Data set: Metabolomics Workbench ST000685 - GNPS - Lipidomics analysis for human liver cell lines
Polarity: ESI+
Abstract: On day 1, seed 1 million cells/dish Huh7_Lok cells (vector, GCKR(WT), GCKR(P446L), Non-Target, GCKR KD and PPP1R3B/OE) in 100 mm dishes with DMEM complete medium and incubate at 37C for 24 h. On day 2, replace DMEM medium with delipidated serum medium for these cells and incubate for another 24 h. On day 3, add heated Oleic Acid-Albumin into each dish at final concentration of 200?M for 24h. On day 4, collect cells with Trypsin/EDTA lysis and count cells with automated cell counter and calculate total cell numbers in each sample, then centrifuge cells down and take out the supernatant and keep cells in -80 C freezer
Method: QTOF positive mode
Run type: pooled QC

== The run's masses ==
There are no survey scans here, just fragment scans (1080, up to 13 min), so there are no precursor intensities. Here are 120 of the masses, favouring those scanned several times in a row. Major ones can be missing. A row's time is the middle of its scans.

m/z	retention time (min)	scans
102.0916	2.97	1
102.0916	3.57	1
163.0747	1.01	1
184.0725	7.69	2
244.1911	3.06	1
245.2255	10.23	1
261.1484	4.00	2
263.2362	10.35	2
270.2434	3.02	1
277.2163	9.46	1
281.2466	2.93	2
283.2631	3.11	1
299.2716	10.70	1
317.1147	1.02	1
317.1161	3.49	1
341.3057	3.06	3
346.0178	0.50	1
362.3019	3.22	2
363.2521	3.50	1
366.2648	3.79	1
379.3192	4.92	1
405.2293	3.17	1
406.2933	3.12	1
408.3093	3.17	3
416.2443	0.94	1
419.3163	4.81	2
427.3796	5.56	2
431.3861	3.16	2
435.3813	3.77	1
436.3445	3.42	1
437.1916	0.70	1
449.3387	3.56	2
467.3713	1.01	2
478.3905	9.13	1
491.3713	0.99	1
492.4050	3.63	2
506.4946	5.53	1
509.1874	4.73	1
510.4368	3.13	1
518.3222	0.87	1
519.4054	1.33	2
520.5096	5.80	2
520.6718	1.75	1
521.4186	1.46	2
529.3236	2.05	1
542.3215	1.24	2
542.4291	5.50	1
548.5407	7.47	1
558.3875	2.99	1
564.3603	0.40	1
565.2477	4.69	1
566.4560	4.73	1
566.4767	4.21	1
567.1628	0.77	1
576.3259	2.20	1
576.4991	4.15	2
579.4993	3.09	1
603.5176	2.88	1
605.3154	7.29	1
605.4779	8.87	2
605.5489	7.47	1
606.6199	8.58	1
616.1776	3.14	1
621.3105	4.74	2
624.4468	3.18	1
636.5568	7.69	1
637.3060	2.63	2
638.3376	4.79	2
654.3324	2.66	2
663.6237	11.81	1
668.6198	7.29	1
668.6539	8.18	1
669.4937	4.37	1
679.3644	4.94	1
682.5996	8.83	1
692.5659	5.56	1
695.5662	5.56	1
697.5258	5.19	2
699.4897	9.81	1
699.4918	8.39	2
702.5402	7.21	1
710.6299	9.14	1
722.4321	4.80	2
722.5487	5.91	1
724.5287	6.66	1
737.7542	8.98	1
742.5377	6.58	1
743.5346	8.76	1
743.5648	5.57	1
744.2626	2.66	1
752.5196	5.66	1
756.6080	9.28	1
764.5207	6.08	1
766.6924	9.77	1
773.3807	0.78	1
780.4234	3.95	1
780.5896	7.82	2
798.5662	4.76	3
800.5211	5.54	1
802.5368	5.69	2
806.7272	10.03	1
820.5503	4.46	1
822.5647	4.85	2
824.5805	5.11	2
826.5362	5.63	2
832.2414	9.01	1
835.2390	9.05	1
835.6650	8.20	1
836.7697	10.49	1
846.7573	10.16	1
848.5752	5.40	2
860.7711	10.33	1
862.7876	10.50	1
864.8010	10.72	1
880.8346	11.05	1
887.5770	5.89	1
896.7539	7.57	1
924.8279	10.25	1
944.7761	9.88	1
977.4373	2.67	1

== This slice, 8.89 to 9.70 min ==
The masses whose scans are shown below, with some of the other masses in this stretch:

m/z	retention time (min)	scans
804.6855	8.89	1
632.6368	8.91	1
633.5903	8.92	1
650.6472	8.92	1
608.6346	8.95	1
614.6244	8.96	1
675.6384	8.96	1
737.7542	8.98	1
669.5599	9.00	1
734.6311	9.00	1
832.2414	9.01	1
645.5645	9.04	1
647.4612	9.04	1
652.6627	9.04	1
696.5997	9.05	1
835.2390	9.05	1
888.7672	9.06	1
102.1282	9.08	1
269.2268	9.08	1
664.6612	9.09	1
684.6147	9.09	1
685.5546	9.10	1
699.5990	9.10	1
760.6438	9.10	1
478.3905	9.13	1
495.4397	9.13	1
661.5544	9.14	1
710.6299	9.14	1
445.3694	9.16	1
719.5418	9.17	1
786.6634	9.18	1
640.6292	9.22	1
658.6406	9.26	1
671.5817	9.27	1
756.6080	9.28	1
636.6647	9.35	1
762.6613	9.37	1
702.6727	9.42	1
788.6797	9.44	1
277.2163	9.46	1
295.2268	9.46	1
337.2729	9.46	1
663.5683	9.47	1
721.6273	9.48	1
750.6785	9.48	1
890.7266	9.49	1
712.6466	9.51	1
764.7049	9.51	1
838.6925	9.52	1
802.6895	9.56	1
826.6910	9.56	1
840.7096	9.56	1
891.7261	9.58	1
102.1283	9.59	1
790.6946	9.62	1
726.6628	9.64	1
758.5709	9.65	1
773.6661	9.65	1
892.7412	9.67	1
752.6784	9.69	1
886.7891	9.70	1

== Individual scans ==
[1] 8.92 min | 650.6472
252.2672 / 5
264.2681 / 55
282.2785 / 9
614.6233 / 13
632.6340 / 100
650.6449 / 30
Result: Lipid: Cer 18:1;O2/24:0 (C42H83NO3, [M+H]+).
Fragment ions:
  252.2672 C17H34N+
  264.2681 C18H34N+
  282.2785 C18H36NO+
  614.6233 C42H80NO+ (2 H2O lost)
  632.6340 C42H82NO2+ (H2O lost)
  650.6449 precursor

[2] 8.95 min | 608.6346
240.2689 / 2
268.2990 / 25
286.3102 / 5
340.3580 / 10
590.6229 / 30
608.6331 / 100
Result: C40H82NO2+; most likely C40H81NO2 as [M+H]+. No structure assigned. Estimated probability 1.00. Class: Fatty Acyls.
Fragment ions:
  240.2689 C16H34N+
  268.2990 C18H38N+
  286.3102 C18H40NO+
  340.3580 C22H46NO+
  590.6229 C40H80NO+ (H2O lost)
  608.6331 precursor

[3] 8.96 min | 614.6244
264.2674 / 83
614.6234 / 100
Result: Comes out with scan 1, and together they fit one molecule, C42H83NO3, as [M+H]+ there and [M+H-2H2O]+ here. So this ion is probably C42H80NO+.
Fragment ions:
  264.2674 C18H34N+
  614.6234 precursor

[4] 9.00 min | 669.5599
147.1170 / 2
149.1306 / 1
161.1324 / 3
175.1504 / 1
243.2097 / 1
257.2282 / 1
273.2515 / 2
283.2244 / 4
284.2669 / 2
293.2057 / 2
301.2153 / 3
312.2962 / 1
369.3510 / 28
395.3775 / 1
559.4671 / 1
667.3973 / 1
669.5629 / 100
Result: Small ions: 161.1324 C12H17+, 147.1170 C11H15+. No formula scored well. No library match.

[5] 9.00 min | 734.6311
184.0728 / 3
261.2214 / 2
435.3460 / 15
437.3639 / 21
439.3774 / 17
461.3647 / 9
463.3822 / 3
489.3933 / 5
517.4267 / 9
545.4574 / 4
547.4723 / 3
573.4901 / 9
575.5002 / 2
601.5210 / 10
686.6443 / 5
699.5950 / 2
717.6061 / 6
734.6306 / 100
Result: The ion is C45H84NO6+. Estimated probability 1.00. Class: Glycerolipids.
Fragment ions:
  261.2214 C18H29O+
  435.3460 C27H47O4+
  437.3639 C27H49O4+
  439.3774 C27H51O4+
  461.3647 C29H49O4+
  489.3933 C31H53O4+
  517.4267 C33H57O4+
  545.4574 C35H61O4+ (C10H23NO2 lost)
  547.4723 C35H63O4+ (C10H21NO2 lost)
  573.4901 C37H65O4+ (C8H19NO2 lost)
  575.5002 C37H67O4+ (C8H17NO2 lost)
  699.5950 C45H79O5+ (H2O + NH3 lost)
  717.6061 C45H81O6+ (NH3 lost)
  734.6306 precursor

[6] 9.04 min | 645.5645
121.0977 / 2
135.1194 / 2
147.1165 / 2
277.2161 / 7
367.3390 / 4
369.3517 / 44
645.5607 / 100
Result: A weak lead: CE 18:4, C45H72O2, [M+H]+. This scan alone may not settle the call. Estimated probability 0.55.
Fragment ions:
  147.1165 C11H15+
  277.2161 C18H29O2+
  369.3517 C27H45+
  645.5607 precursor

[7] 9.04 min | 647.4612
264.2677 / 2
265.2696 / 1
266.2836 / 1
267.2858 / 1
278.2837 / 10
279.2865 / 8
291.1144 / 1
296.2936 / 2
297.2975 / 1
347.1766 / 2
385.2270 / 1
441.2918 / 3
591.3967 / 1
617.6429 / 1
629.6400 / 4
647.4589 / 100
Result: Tentative composition C42H64O3P+.

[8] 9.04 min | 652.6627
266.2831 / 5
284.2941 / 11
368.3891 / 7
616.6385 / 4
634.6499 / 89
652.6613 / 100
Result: Cer 42:0;O2, C42H85NO3, [M+H]+ (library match). (ceramide).
Fragment ions:
  266.2831 C18H36N+
  284.2941 C18H38NO+
  368.3891 C24H50NO+
  616.6385 C42H82NO+ (2 H2O lost)
  634.6499 C42H84NO2+ (H2O lost)
  652.6613 precursor

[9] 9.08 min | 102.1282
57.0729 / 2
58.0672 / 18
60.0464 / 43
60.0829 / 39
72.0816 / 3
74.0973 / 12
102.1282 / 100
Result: Tentative composition C6H16N+.

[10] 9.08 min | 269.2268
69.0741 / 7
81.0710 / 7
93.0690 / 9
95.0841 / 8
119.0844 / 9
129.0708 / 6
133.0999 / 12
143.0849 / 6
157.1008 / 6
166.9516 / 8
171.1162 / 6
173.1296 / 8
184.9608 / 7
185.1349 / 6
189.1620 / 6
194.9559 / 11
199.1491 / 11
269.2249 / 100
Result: The ion is C20H29+.

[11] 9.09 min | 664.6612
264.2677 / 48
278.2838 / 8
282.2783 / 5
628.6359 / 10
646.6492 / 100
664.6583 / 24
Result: [M+H]+ of Cer 18:1;O2/25:0, C43H85NO3 (rule-based lipid annotation).
Fragment ions:
  264.2677 C18H34N+
  278.2838 C19H36N+
  282.2783 C18H36NO+
  628.6359 C43H82NO+ (2 H2O lost)
  646.6492 C43H84NO2+ (H2O lost)
  664.6583 precursor

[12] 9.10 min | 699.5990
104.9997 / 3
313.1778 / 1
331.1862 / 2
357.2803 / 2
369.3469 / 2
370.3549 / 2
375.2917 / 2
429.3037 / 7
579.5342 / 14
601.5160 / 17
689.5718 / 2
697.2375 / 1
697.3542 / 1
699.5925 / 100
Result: Reads as inorganic or metal-containing ion. Estimated probability 0.80.

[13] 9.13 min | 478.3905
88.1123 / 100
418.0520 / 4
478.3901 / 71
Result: Tentative composition C29H52NO4+. Estimated probability 0.84. Class: Steroids and steroid derivatives.
Fragment ions:
  88.1123 C5H14N+
  478.3901 precursor

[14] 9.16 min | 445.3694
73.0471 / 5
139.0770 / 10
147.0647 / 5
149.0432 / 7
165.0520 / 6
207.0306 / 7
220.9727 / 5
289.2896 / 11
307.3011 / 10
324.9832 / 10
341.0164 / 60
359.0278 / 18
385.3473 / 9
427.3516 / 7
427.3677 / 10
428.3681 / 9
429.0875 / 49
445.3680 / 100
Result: Reads as siloxane background ion. Estimated probability 0.95.

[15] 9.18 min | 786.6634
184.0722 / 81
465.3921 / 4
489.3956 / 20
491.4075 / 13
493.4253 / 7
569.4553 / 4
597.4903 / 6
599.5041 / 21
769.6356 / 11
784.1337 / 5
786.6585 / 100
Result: triacylglycerol; TG 46:5; C49H84O6; [M+NH4]+.
Fragment ions:
  465.3921 C29H53O4+
  489.3956 C31H53O4+
  491.4075 C31H55O4+
  493.4253 C31H57O4+
  569.4553 C37H61O4+
  597.4903 C39H65O4+ (C10H23NO2 lost)
  599.5041 C39H67O4+ (C10H21NO2 lost)
  769.6356 C49H85O6+ (NH3 lost)
  786.6585 precursor

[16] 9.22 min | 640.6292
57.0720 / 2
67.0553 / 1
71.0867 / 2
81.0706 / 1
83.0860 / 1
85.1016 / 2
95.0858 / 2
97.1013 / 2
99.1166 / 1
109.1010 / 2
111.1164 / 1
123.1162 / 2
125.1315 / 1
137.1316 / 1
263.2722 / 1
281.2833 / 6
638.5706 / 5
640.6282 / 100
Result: Small ions: 137.1316 C10H17+, 125.1315 C9H17+, 123.1162 C9H15+, 111.1164 C8H15+, 109.1010 C8H13+, 99.1166 C7H15+, 97.1013 C7H13+, 95.0858 C7H11+, 85.1016 C6H13+, 83.0860 C6H11+, 81.0706 C6H9+. No formula scored well. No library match.

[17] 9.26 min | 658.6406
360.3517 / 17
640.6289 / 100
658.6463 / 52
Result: Reads as inorganic or metal-containing ion. This scan alone may not settle the call. Estimated probability 0.77.

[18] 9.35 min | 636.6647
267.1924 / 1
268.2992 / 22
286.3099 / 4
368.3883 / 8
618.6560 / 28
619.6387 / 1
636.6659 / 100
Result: Tentatively N-[(2S,3R)-3-hydroxyoctadecan-2-yl]tetracosanamide, CCCCCCCCCCCCCCCCCCCCCCCC(=O)NC(C)C(O)CCCCCCCCCCCCCCC or a related isomer (C42H85NO2, [M+H]+). Estimated probability 0.53.
Fragment ions:
  268.2992 C18H38N+
  286.3099 C18H40NO+
  368.3883 C24H50NO+
  618.6560 C42H84NO+ (H2O lost)
  619.6387 C42H83O2+ (NH3 lost)
  636.6659 precursor

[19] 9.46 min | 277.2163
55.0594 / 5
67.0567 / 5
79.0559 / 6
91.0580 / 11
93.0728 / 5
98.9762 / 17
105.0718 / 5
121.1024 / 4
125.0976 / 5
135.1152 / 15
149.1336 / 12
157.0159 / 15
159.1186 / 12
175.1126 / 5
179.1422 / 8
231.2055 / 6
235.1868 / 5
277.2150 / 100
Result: Tentative composition C18H29O2+. Another ion of the same compound would help confirm this.

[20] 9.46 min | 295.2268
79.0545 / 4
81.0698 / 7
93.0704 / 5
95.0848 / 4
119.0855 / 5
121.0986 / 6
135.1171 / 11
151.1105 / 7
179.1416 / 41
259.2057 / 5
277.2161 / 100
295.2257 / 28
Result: The ion is C18H31O3+. Estimated probability 1.00.
Fragment ions:
  79.0545 C6H7+
  81.0698 C6H9+
  93.0704 C7H9+
  95.0848 C7H11+
  119.0855 C9H11+ (C9H20O3 lost)
  135.1171 C10H15+ (C8H16O3 lost)
  151.1105 C10H15O+ (C8H16O2 lost)
  179.1416 C12H19O+ (C6H12O2 lost)
  259.2057 C18H27O+ (2 H2O lost)
  277.2161 C18H29O2+ (H2O lost)
  295.2257 precursor

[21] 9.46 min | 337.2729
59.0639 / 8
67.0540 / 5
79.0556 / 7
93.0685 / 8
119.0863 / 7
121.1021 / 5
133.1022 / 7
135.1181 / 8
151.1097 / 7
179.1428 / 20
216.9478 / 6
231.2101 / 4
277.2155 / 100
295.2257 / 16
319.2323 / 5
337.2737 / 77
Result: Probably FA 21:3;O, C21H36O3, as [M+H]+. Estimated probability 0.79.
Fragment ions:
  67.0540 C5H7+
  93.0685 C7H9+
  119.0863 C9H11+
  179.1428 C12H19O+ (C9H18O2 lost)
  231.2101 C17H27+ (C4H10O3 lost)
  277.2155 C18H29O2+ (C3H8O lost)
  295.2257 C18H31O3+ (C3H6 lost)
  337.2737 precursor

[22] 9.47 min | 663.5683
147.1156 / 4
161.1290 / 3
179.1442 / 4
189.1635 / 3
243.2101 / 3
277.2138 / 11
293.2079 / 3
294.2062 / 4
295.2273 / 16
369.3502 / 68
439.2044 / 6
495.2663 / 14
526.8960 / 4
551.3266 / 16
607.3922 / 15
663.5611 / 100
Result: Formula candidates: C40H75N2O5+, score 0.10. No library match.

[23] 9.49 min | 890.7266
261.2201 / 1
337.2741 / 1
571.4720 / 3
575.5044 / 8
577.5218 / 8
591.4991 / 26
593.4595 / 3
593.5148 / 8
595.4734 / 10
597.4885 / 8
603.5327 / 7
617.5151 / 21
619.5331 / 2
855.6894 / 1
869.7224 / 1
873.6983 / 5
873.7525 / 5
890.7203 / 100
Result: The ion is C57H96NO6+. Estimated probability 0.99. Class: Glycerolipids.
Fragment ions:
  261.2201 C18H29O+
  337.2741 C21H37O3+
  571.4720 C37H63O4+
  577.5218 C40H67NO+•
  591.4991 C37H67O5+
  593.4595 C35H63NO6+•
  593.5148 C37H69O5+
  595.4734 C39H63O4+
  597.4885 C39H65O4+
  603.5327 C39H71O4+
  855.6894 C57H91O5+ (H2O + NH3 lost)
  873.6983 C57H93O6+ (NH3 lost)
  890.7203 precursor

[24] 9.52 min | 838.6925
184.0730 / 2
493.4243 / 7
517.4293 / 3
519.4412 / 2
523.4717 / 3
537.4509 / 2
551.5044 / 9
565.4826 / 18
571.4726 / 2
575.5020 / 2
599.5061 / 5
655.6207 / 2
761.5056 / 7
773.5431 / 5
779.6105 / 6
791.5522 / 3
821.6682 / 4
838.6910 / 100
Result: The ion is C53H92NO6+. Estimated probability 0.97. Class: Glycerolipids.
Fragment ions:
  493.4243 C31H57O4+
  519.4412 C33H59O4+
  523.4717 C33H63O4+
  537.4509 C33H61O5+
  565.4826 C35H65O5+
  571.4726 C37H63O4+
  575.5020 C37H67O4+
  599.5061 C39H67O4+
  821.6682 C53H89O6+ (NH3 lost)
  838.6910 precursor

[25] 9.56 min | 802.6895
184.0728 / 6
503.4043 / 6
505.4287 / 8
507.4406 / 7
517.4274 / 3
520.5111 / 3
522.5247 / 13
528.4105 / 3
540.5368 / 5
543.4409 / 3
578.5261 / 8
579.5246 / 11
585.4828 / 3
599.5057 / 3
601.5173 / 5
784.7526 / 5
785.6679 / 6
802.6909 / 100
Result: Formula only (level 4): ion C50H92NO6+; adduct uncertain.
Fragment ions:
  507.4406 C32H59O4+
  517.4274 C33H57O4+
  520.5111 C34H66NO2+
  522.5247 C34H68NO2+
  540.5368 C34H70NO3+
  543.4409 C35H59O4+
  585.4828 C38H65O4+
  599.5057 C39H67O4+
  601.5173 C39H69O4+
  785.6679 C50H89O6+ (NH3 lost)
  802.6909 precursor

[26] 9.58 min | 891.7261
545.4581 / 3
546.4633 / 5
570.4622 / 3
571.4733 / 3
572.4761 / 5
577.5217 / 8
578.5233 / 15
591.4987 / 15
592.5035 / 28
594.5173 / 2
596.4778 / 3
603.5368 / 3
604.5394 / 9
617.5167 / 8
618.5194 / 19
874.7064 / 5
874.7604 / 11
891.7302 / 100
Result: Tentative composition C57H96NO6+. What was isolated is the M+1 isotope of that ion. Estimated probability 0.69.

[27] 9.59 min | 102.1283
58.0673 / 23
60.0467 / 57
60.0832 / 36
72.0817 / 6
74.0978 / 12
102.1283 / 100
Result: Tentative composition C6H16N+.

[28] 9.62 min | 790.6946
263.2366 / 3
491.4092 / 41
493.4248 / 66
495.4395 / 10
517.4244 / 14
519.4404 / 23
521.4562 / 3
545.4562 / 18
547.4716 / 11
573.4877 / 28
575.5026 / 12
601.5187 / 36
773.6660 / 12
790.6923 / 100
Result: triacylglycerol; TG 46:3; C49H88O6; [M+NH4]+. Sum composition; the individual chains are not resolved.
Fragment ions:
  263.2366 C18H31O+
  491.4092 C31H55O4+
  493.4248 C31H57O4+
  495.4395 C31H59O4+
  517.4244 C33H57O4+
  519.4404 C33H59O4+
  521.4562 C33H61O4+
  545.4562 C35H61O4+
  547.4716 C35H63O4+
  573.4877 C37H65O4+
  575.5026 C37H67O4+
  601.5187 C39H69O4+ (C10H23NO2 lost)
  773.6660 C49H89O6+ (NH3 lost)
  790.6923 precursor

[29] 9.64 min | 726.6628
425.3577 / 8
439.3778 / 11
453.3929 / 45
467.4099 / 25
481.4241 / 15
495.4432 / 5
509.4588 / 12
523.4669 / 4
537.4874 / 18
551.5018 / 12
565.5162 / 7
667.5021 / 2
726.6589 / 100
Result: Lipid: TG 41:0 (C44H84O6, [M+NH4]+).
Fragment ions:
  439.3778 C27H51O4+
  453.3929 C28H53O4+
  467.4099 C29H55O4+
  481.4241 C30H57O4+
  509.4588 C32H61O4+
  537.4874 C34H65O4+ (C10H23NO2 lost)
  551.5018 C35H67O4+ (C9H21NO2 lost)
  565.5162 C36H69O4+ (C8H19NO2 lost)
  726.6589 precursor

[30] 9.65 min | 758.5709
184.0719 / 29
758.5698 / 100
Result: C42H81NO8P+; most likely C42H80NO8P as [M+H]+. No structure assigned. Estimated probability 0.96. Class: Glycerophospholipids.
Fragment ions:
  184.0719 C5H15NO4P+
  758.5698 precursor

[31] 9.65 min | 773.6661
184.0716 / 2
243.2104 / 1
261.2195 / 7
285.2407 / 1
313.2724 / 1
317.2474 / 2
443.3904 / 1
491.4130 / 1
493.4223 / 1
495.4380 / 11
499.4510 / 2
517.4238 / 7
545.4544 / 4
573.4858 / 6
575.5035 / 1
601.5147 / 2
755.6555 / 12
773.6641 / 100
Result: Appears at about the same time as scan 28, and the two masses fit one molecule, C49H88O6, as [M+NH4]+ there and [M+H]+ here. That would make the ion C49H89O6+.
Fragment ions:
  243.2104 C18H27+
  261.2195 C18H29O+
  285.2407 C17H33O3+
  313.2724 C19H37O3+
  317.2474 C21H33O2+
  443.3904 C30H51O2+
  493.4223 C31H57O4+
  495.4380 C31H59O4+
  499.4510 C34H59O2+
  517.4238 C33H57O4+
  545.4544 C35H61O4+
  573.4858 C37H65O4+
  575.5035 C37H67O4+ (C12H22O2 lost)
  601.5147 C39H69O4+ (C10H20O2 lost)
  755.6555 C49H87O5+ (H2O lost)
  773.6641 precursor

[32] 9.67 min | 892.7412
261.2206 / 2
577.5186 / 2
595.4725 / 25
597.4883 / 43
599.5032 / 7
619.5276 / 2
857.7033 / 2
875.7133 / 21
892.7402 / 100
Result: Level 3: TG 54:8 | C57H94O6 | [M+NH4]+.
Fragment ions:
  261.2206 C18H29O+
  577.5186 C37H69O4+
  595.4725 C39H63O4+
  597.4883 C39H65O4+
  599.5032 C39H67O4+
  619.5276 C39H71O5+
  857.7033 C57H93O5+ (H2O + NH3 lost)
  875.7133 C57H95O6+ (NH3 lost)
  892.7402 precursor

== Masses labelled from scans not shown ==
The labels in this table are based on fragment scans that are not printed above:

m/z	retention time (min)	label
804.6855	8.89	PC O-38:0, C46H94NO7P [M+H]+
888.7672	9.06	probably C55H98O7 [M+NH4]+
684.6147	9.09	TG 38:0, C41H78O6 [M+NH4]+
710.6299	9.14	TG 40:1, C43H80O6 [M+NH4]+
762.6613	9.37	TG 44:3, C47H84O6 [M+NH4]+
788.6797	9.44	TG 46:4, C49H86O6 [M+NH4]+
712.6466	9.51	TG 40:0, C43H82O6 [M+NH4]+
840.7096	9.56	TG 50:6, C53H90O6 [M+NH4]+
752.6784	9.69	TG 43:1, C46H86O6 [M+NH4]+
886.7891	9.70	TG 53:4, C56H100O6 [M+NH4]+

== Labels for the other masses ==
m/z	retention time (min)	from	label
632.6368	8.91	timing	probably [M+H-H2O]+ of the molecule that gives 650.6472 (Cer 18:1;O2/24:0)
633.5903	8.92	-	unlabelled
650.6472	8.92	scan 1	Cer 18:1;O2/24:0, C42H83NO3 [M+H]+
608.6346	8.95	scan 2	probably C40H81NO2 [M+H]+
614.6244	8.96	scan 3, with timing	probably [M+H-2H2O]+ of the molecule that gives 650.6472 (Cer 18:1;O2/24:0)
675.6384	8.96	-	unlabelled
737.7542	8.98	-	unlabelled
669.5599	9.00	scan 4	unlabelled
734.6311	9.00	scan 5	C45H84NO6+
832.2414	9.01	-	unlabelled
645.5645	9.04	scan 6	tentatively CE 18:4, C45H72O2 [M+H]+
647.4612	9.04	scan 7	tentatively C42H64O3P+
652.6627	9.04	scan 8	putatively Cer 42:0;O2, C42H85NO3 [M+H]+
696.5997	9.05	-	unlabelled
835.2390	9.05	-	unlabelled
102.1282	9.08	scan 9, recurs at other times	tentatively C6H16N+ (perhaps background, or a peak's tail)
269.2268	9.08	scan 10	probably C20H29+
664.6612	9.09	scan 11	Cer 18:1;O2/25:0, C43H85NO3 [M+H]+
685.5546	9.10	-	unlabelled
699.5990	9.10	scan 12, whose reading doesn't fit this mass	unlabelled
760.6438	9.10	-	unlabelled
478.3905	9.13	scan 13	tentatively C29H52NO4+
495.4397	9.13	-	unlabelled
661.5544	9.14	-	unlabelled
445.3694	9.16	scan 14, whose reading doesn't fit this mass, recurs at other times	unlabelled (perhaps background, or a peak's tail)
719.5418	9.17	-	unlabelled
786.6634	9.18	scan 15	TG 46:5, C49H84O6 [M+NH4]+
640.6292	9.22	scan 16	unlabelled
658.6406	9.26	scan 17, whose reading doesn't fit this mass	unlabelled
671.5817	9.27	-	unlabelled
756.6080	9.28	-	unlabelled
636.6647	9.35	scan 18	tentatively N-[(2S,3R)-3-hydroxyoctadecan-2-yl]tetracosanamide or an isomer, C42H85NO2 [M+H]+
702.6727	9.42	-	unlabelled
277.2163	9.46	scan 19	tentatively C18H29O2+
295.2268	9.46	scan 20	C18H31O3+
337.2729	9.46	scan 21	likely FA 21:3;O, C21H36O3 [M+H]+
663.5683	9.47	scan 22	unlabelled
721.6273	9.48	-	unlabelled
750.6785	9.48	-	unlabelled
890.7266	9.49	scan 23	C57H96NO6+
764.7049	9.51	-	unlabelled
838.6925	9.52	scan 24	C53H92NO6+
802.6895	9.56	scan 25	C50H92NO6+
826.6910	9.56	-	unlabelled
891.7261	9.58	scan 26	perhaps an isotope peak of C57H96NO6+
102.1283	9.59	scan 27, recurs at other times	tentatively C6H16N+ (perhaps background, or a peak's tail)
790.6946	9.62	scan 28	TG 46:3, C49H88O6 [M+NH4]+
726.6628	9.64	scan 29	TG 41:0, C44H84O6 [M+NH4]+
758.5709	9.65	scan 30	probably C42H80NO8P [M+H]+
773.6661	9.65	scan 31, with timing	probably [M+H]+ of the molecule that gives 790.6946 (TG 46:3)
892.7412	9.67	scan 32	TG 54:8, C57H94O6 [M+NH4]+

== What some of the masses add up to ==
- At 8.92 min, 3 masses probably come from one molecule, Cer 18:1;O2/24:0 (C42H83NO3): 650.6472 [M+H]+, 632.6368 [M+H-H2O]+ and 614.6244 [M+H-2H2O]+.
- At 9.62 min, 2 masses probably come from one molecule, TG 46:3 (C49H88O6): 790.6946 [M+NH4]+ and 773.6661 [M+H]+.